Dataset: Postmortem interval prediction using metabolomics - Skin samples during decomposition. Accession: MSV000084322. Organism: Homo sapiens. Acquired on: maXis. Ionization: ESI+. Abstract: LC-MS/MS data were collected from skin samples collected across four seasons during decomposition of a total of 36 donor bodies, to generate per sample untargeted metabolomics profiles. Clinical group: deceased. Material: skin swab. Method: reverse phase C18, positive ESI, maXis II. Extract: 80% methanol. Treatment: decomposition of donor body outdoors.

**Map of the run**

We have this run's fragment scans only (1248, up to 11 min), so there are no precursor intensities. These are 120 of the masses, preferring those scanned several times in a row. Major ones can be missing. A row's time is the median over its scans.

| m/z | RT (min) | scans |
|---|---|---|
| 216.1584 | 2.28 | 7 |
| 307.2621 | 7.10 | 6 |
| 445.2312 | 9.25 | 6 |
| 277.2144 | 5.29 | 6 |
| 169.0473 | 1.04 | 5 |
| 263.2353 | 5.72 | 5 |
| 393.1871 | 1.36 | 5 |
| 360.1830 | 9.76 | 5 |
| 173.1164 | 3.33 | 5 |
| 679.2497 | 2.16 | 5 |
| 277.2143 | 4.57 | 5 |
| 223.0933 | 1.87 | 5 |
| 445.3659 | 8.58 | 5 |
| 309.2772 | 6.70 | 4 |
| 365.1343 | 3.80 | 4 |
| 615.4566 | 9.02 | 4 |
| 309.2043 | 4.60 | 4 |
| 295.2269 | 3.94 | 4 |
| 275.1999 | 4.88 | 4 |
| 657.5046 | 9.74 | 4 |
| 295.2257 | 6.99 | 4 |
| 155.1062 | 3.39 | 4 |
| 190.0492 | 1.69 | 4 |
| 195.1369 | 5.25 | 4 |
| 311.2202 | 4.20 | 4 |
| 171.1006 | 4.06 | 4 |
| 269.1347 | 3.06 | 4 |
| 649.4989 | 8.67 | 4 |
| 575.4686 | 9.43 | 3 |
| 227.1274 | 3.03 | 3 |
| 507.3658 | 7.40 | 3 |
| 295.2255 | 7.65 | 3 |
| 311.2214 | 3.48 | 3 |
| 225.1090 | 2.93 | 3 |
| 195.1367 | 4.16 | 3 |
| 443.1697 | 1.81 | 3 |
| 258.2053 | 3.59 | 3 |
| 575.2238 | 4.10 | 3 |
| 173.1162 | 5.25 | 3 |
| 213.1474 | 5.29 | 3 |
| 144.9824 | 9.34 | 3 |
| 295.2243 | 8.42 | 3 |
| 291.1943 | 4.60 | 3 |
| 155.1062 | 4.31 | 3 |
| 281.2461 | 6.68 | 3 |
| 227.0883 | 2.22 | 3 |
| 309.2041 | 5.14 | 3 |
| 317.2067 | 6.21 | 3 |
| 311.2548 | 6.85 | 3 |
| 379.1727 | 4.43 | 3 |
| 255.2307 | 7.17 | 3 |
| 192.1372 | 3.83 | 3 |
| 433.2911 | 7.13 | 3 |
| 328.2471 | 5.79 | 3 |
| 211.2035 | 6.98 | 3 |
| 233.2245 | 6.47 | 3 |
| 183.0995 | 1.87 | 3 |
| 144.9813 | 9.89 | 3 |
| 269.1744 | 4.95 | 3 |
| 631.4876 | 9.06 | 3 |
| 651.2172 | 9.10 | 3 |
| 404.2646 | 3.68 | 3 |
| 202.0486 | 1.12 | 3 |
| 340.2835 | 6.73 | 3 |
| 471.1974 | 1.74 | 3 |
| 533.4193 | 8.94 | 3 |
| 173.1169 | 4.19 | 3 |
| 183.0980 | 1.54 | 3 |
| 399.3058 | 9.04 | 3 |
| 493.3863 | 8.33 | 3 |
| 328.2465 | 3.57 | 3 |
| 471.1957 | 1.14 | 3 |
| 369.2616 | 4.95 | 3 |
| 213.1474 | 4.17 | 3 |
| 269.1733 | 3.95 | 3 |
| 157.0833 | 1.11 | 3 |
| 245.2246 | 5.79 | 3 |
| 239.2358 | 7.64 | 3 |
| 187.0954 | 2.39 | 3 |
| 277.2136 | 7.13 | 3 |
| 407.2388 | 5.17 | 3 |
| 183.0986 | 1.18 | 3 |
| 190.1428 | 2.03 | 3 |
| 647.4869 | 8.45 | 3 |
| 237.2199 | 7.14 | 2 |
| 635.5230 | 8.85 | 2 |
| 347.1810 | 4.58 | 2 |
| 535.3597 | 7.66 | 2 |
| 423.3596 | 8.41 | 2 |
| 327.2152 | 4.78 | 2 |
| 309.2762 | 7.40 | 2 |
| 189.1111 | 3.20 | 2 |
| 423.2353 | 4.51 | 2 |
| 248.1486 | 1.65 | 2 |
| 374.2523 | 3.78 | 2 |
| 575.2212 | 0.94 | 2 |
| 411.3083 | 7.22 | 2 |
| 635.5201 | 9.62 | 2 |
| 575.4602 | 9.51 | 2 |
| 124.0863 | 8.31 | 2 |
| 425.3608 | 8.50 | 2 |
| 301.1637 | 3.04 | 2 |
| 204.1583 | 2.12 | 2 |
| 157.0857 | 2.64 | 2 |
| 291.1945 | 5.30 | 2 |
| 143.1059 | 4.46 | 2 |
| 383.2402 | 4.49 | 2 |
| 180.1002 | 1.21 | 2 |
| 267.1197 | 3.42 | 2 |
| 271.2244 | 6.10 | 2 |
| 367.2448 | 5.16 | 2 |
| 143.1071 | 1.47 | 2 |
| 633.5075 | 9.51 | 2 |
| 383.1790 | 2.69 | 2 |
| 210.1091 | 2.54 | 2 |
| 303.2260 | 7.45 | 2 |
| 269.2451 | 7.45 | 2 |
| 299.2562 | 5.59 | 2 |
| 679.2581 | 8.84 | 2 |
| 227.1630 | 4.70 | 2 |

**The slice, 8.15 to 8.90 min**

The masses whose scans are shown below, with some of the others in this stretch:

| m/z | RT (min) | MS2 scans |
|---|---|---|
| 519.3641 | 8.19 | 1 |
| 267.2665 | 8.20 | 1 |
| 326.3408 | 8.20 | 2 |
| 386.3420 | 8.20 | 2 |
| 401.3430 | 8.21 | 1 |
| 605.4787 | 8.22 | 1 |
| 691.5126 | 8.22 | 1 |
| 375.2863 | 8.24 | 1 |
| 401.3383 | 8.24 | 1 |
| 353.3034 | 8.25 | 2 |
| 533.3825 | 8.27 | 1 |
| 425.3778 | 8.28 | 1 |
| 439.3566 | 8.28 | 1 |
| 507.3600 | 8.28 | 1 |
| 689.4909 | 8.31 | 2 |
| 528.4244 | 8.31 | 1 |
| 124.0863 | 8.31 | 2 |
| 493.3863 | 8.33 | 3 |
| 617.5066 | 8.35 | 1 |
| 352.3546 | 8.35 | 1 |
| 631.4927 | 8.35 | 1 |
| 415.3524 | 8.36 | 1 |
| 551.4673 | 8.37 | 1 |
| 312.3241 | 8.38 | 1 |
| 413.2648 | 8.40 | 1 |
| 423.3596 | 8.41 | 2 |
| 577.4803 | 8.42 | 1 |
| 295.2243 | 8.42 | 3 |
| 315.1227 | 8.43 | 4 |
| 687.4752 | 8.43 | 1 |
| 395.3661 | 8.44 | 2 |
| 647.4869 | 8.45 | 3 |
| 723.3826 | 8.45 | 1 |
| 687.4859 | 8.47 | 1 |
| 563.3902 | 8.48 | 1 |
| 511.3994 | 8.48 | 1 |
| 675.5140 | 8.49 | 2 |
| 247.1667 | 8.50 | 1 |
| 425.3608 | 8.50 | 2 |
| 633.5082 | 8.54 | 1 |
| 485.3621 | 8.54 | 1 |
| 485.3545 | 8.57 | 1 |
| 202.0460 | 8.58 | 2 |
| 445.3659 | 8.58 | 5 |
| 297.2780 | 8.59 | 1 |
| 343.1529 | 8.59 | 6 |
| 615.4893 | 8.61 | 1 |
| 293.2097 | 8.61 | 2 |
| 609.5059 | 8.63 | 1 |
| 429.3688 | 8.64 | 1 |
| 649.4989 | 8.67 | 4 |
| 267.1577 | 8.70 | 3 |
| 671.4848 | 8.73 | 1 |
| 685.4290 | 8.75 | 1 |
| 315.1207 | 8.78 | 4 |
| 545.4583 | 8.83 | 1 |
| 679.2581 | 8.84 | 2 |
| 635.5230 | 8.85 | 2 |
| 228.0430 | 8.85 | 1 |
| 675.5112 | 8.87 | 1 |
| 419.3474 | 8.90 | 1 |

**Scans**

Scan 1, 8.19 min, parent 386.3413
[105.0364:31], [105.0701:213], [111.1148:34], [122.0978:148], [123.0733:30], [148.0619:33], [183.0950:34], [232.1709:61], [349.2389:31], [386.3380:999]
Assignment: Ion C26H44NO+, likely [M+H]+ of C26H43NO; structure open. Likely class: Fatty Acyls.
Assigned peaks: 105.0701 C8H9+; 122.0978 C8H12N+; 232.1709 C15H22NO+; 386.3380 C26H44NO+ (precursor)

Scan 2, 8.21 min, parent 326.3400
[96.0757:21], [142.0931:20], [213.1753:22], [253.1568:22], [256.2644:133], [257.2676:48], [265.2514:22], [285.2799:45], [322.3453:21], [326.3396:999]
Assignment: [M+H]+ of C21H43NO; a weak lead is amylamine-C16:0, CCCCCCCCCCCCCCCC(=O)NCCCCC or something close to it.

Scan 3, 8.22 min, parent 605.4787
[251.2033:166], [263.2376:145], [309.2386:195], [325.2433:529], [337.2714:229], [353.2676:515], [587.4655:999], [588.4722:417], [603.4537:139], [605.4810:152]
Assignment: Mass differences fit H2O to 587.4655. Formula: undetermined. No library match.

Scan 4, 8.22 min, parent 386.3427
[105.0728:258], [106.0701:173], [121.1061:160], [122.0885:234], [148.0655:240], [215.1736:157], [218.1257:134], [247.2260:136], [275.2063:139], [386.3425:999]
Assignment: Best ion formula, uncertain: C26H44NO+. A better scan would help confirm this. Some main peaks are unassigned, so the spectrum may be mixed.

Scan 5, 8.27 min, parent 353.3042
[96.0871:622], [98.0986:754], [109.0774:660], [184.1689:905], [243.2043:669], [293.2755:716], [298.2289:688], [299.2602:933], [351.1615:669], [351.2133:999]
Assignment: Best ion formula, uncertain: C22H41O3+. A better scan would help confirm this.

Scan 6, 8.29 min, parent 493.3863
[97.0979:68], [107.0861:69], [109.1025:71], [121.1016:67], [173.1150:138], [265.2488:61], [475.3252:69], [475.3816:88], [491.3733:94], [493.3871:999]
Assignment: By mass alone: 121.1016 C9H13+, 109.1025 C8H13+, 107.0861 C8H11+. Formula: undetermined. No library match.

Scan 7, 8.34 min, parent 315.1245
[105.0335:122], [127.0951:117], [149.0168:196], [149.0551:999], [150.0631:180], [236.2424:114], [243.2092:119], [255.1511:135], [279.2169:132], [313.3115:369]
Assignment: Best ion formula, uncertain: C18H19O5+. A better scan would help confirm this. Some main peaks are unassigned, so the spectrum may be mixed.

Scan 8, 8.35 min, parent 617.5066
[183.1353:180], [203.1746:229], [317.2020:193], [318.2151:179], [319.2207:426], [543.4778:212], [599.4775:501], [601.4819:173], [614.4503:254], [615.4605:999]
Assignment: Formula: undetermined. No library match.

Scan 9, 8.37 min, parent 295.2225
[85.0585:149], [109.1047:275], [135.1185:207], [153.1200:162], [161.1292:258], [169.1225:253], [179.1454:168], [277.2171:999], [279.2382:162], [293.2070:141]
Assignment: The ion is C18H31O3+. A better scan would help confirm this.

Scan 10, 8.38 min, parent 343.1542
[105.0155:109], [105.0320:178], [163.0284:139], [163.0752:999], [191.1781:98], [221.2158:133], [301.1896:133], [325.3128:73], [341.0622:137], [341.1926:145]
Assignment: Likely Di(propylene glycol) dibenzoate, CC(COCC(C)OC(=O)c1ccccc1)OC(=O)c1ccccc1 (C20H22O5, [M+H]+). A better scan would help confirm this.
Assigned peaks: 105.0320 C7H5O+ benzoyl; 163.0752 C10H11O2+ (*CC(C)OC(=O)c1ccccc1)
Possible structures for C20H22O5 [M+H]+ (probability): Di(propylene glycol) dibenzoate, CC(COCC(C)OC(=O)c1ccccc1)OC(=O)c1ccccc1 76%; 2-(2-benzoyloxypropoxy)propyl benzoate, CC(COC(=O)c1ccccc1)OCC(C)OC(=O)c1ccccc1 5%; 3-(3-benzoyloxypropoxy)propyl benzoate, O=C(OCCCOCCCOC(=O)c1ccccc1)c1ccccc1 4%; other 15%

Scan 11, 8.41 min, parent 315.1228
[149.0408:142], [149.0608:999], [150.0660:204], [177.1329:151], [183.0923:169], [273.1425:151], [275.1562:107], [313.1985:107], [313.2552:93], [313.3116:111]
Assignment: Best ion formula, uncertain: C18H19O5+. A better scan would help confirm this. Some main peaks are unassigned, so the spectrum may be mixed.

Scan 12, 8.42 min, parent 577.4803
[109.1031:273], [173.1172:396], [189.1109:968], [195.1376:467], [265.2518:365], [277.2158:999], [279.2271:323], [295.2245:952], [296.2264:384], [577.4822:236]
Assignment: The ion is C36H65O5+.
Assigned peaks: 173.1172 C9H17O3+; 189.1109 C9H17O4+; 195.1376 C12H19O2+; 265.2518 C18H33O+; 277.2158 C18H29O2+; 295.2245 C18H31O3+; 577.4822 C36H65O5+ (precursor)

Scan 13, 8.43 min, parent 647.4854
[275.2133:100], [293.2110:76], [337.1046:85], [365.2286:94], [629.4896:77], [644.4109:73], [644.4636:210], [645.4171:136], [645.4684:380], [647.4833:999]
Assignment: Formula: undetermined. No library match.

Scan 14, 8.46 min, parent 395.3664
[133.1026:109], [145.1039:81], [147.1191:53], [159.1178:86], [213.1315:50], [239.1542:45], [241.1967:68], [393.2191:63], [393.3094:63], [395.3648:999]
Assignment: Best ion formula, uncertain: C29H47+. A better scan would help confirm this.

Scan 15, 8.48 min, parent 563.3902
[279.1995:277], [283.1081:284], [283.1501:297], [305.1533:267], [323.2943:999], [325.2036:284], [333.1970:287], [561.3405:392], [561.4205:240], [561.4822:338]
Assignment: Formula: undetermined. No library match.

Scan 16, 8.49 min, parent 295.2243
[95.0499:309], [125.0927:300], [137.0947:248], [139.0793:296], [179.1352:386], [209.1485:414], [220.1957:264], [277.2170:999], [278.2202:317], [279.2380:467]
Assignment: Best ion formula, uncertain: C18H31O3+. A better scan would help confirm this. Some main peaks are unassigned, so the spectrum may be mixed.

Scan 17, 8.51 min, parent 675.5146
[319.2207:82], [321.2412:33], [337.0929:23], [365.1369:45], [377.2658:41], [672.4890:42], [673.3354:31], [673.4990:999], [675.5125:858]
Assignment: Best ion formula, uncertain: C39H72NaO7+.

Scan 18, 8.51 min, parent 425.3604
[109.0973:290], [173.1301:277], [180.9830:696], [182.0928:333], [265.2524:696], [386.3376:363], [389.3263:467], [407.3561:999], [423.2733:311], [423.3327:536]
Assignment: Best ion formula, uncertain: C26H49O4+. Some main peaks are unassigned, so the spectrum may be mixed.

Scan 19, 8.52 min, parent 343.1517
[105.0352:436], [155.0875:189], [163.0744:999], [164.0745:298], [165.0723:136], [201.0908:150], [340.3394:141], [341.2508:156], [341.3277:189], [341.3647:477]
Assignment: [M+H]+ of C20H22O5; best candidate, uncertain: Di(propylene glycol) dibenzoate, CC(COCC(C)OC(=O)c1ccccc1)OC(=O)c1ccccc1. Some main peaks are unassigned, so the spectrum may be mixed.

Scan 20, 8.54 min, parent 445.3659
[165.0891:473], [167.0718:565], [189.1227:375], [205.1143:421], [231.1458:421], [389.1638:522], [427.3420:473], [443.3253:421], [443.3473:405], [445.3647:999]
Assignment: Best ion formula, uncertain: C29H49O3+. A better scan would help confirm this. Some main peaks are unassigned, so the spectrum may be mixed.

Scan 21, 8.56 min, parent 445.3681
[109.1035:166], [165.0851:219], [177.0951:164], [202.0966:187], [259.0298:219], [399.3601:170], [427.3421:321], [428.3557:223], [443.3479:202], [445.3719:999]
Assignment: Best ion formula, uncertain: C29H49O3+. A better scan would help confirm this. Some main peaks are unassigned, so the spectrum may be mixed.

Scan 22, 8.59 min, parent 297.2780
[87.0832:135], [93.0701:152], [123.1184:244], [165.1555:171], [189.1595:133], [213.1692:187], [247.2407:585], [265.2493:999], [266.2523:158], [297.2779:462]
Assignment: Best ion formula, uncertain: C19H37O2+. Some main peaks are unassigned, so the spectrum may be mixed.

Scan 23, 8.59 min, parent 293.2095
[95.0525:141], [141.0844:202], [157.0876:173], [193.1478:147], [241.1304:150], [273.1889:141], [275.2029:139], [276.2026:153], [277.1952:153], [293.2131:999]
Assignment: Best ion formula, uncertain: C18H29O3+. A better scan would help confirm this.

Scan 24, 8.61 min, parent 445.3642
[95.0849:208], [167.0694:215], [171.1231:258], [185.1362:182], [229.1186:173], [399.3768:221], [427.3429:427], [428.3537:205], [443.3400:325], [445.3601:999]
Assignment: Formula: undetermined. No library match.

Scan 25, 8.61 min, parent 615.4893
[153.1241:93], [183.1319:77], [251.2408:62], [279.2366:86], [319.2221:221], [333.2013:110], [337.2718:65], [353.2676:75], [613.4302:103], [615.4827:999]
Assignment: Formula: undetermined. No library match.

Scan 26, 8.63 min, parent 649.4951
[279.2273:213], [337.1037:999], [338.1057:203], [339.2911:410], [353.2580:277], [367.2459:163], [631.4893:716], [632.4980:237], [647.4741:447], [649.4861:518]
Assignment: Mass differences fit H2O to 631.4893. Formula: undetermined. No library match.

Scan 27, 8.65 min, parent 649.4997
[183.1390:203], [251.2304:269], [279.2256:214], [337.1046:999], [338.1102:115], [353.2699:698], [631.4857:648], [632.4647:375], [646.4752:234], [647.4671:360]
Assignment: Best ion formula, uncertain: C39H69O7+.

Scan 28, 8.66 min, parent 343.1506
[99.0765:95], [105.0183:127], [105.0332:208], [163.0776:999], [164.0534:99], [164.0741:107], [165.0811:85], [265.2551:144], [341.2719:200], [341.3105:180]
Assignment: Best ion formula, uncertain: C20H23O5+. A better scan would help confirm this. Some main peaks are unassigned, so the spectrum may be mixed.

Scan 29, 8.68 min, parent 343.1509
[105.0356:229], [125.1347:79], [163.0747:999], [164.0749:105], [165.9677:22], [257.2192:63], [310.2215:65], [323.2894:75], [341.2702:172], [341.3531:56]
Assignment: Likely Di(propylene glycol) dibenzoate, CC(COCC(C)OC(=O)c1ccccc1)OC(=O)c1ccccc1 (C20H22O5, [M+H]+). A better scan would help confirm this.
Assigned peaks: 163.0747 C10H11O2+ (*CC(C)OC(=O)c1ccccc1)
Possible structures for C20H22O5 [M+H]+ (probability): Di(propylene glycol) dibenzoate, CC(COCC(C)OC(=O)c1ccccc1)OC(=O)c1ccccc1 74%; 3-(3-benzoyloxypropoxy)propyl benzoate, O=C(OCCCOCCCOC(=O)c1ccccc1)c1ccccc1 6%; 2-(2-benzoyloxypropoxy)propyl benzoate, CC(COC(=O)c1ccccc1)OCC(C)OC(=O)c1ccccc1 5%; other 15%

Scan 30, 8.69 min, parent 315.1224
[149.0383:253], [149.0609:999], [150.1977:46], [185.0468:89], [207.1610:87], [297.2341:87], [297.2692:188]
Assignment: Best ion formula, uncertain: C18H19O5+.
Assigned peaks: 149.0609 C9H9O2+
Possible structures for C18H18O5 [M+H]+ (probability): Diethylene glycol dibenzoate, O=C(OCCOCCOC(=O)c1ccccc1)c1ccccc1 16%; other 84%

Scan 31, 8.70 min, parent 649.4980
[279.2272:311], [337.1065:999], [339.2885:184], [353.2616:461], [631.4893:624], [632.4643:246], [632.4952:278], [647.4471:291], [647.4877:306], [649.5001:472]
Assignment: Mass differences fit H2O to 631.4893. Formula: undetermined. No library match.

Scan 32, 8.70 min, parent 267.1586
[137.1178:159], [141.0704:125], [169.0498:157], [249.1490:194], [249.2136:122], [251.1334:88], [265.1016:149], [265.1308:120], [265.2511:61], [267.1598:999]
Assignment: Best ion formula, uncertain: C15H23O4+. A better scan would help confirm this.

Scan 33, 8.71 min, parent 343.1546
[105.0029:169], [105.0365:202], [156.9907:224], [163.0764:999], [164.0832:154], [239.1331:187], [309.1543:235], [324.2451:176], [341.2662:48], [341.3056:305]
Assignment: Likely Di(propylene glycol) dibenzoate, CC(COCC(C)OC(=O)c1ccccc1)OC(=O)c1ccccc1 (C20H22O5, [M+H]+).

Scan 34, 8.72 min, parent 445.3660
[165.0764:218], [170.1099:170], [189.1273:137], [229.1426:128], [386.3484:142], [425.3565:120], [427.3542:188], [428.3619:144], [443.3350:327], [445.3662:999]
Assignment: Best ion formula, uncertain: C29H49O3+. A better scan would help confirm this.

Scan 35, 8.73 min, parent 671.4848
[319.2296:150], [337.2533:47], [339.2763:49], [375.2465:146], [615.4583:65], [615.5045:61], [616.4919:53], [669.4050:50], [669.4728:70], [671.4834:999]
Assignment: Formula: undetermined. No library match.

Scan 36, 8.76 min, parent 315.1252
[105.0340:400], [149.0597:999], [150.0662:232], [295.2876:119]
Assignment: Likely Diethylene glycol dibenzoate, O=C(OCCOCCOC(=O)c1ccccc1)c1ccccc1 (C18H18O5, [M+H]+).
Assigned peaks: 105.0340 C7H5O+ benzoyl; 149.0597 C9H9O2+ (*CCOC(=O)c1ccccc1)
Possible structures for C18H18O5 [M+H]+ (probability): Diethylene glycol dibenzoate, O=C(OCCOCCOC(=O)c1ccccc1)c1ccccc1 89%; other 11%

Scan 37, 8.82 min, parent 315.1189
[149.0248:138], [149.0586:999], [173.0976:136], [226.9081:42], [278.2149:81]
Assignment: [M+H]+ of C18H18O5; best candidate, uncertain: Diethylene glycol dibenzoate, O=C(OCCOCCOC(=O)c1ccccc1)c1ccccc1. A better scan would help confirm this.
Assigned peaks: 149.0248 C8H5O3+; 149.0586 C9H9O2+; 173.0976 C12H13O+
Possible structures for C18H18O5 [M+H]+ (probability): Diethylene glycol dibenzoate, O=C(OCCOCCOC(=O)c1ccccc1)c1ccccc1 53%; other 47%

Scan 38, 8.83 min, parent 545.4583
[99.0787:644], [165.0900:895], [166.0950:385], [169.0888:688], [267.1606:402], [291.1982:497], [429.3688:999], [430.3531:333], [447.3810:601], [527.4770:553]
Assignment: Formula: undetermined. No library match.

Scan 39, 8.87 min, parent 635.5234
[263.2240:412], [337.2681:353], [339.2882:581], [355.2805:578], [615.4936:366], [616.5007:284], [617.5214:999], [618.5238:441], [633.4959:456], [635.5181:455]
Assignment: Best ion formula, uncertain: C39H71O6+.

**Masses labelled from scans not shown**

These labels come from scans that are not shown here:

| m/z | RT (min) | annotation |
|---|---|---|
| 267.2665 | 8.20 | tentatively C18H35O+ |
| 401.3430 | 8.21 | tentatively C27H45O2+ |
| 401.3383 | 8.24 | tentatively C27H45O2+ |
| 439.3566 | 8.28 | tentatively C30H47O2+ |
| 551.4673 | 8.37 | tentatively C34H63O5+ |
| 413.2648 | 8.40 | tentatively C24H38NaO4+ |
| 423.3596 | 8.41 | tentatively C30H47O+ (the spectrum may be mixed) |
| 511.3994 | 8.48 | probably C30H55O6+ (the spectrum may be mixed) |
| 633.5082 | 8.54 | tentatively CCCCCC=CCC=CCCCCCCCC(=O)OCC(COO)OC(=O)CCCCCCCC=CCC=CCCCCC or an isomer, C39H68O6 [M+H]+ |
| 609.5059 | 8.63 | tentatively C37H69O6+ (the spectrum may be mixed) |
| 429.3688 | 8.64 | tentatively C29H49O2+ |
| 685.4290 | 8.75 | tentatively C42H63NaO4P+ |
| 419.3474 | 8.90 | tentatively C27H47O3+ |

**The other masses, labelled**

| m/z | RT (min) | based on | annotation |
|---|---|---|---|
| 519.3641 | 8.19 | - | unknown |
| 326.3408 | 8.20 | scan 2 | tentatively amylamine-C16:0 or an isomer, C21H43NO [M+H]+, usually a lab contaminant |
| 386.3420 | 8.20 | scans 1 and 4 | probably C26H43NO [M+H]+ |
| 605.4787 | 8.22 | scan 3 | unknown |
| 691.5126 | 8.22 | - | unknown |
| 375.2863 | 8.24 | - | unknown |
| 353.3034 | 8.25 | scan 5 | tentatively C22H41O3+ |
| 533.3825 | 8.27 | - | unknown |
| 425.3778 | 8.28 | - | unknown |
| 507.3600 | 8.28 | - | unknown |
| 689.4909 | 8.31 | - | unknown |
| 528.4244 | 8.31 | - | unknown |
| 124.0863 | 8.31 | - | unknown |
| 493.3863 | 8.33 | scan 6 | unknown |
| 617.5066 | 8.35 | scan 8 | unknown |
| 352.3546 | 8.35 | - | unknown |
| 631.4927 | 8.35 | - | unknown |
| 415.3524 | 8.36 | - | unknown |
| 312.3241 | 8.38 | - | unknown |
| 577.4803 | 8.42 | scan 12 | C36H65O5+ |
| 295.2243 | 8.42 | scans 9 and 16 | probably C18H31O3+ |
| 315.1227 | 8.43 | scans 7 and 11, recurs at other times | tentatively C18H19O5+ (the spectrum may be mixed) (perhaps background, or a peak's tail) |
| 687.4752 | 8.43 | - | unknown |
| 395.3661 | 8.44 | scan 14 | tentatively C29H47+ |
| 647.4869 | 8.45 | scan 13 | unknown |
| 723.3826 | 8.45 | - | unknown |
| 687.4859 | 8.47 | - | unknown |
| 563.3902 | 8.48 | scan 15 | unknown |
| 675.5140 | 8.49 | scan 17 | tentatively C39H72NaO7+ |
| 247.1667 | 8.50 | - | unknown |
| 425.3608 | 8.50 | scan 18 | tentatively C26H49O4+ (the spectrum may be mixed) |
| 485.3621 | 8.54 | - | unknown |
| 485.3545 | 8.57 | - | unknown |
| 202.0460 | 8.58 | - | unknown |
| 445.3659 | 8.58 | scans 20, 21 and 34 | tentatively C29H49O3+ (the spectrum may be mixed) |
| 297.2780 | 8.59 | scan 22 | tentatively C19H37O2+ (the spectrum may be mixed) |
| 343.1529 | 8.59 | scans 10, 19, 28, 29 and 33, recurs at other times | likely Di(propylene glycol) dibenzoate, C20H22O5 [M+H]+, usually a lab contaminant (perhaps background, or a peak's tail) |
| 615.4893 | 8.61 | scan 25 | unknown |
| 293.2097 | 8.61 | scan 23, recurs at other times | tentatively C18H29O3+ (perhaps background, or a peak's tail) |
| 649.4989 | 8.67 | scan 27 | tentatively C39H69O7+ |
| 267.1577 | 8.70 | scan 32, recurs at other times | tentatively C15H23O4+ (perhaps background, or a peak's tail) |
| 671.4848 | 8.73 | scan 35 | unknown |
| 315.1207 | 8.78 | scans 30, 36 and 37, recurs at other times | likely Diethylene glycol dibenzoate, C18H18O5 [M+H]+, usually a lab contaminant (perhaps background, or a peak's tail) |
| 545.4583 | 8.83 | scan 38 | unknown |
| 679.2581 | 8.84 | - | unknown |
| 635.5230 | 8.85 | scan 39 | tentatively C39H71O6+ |
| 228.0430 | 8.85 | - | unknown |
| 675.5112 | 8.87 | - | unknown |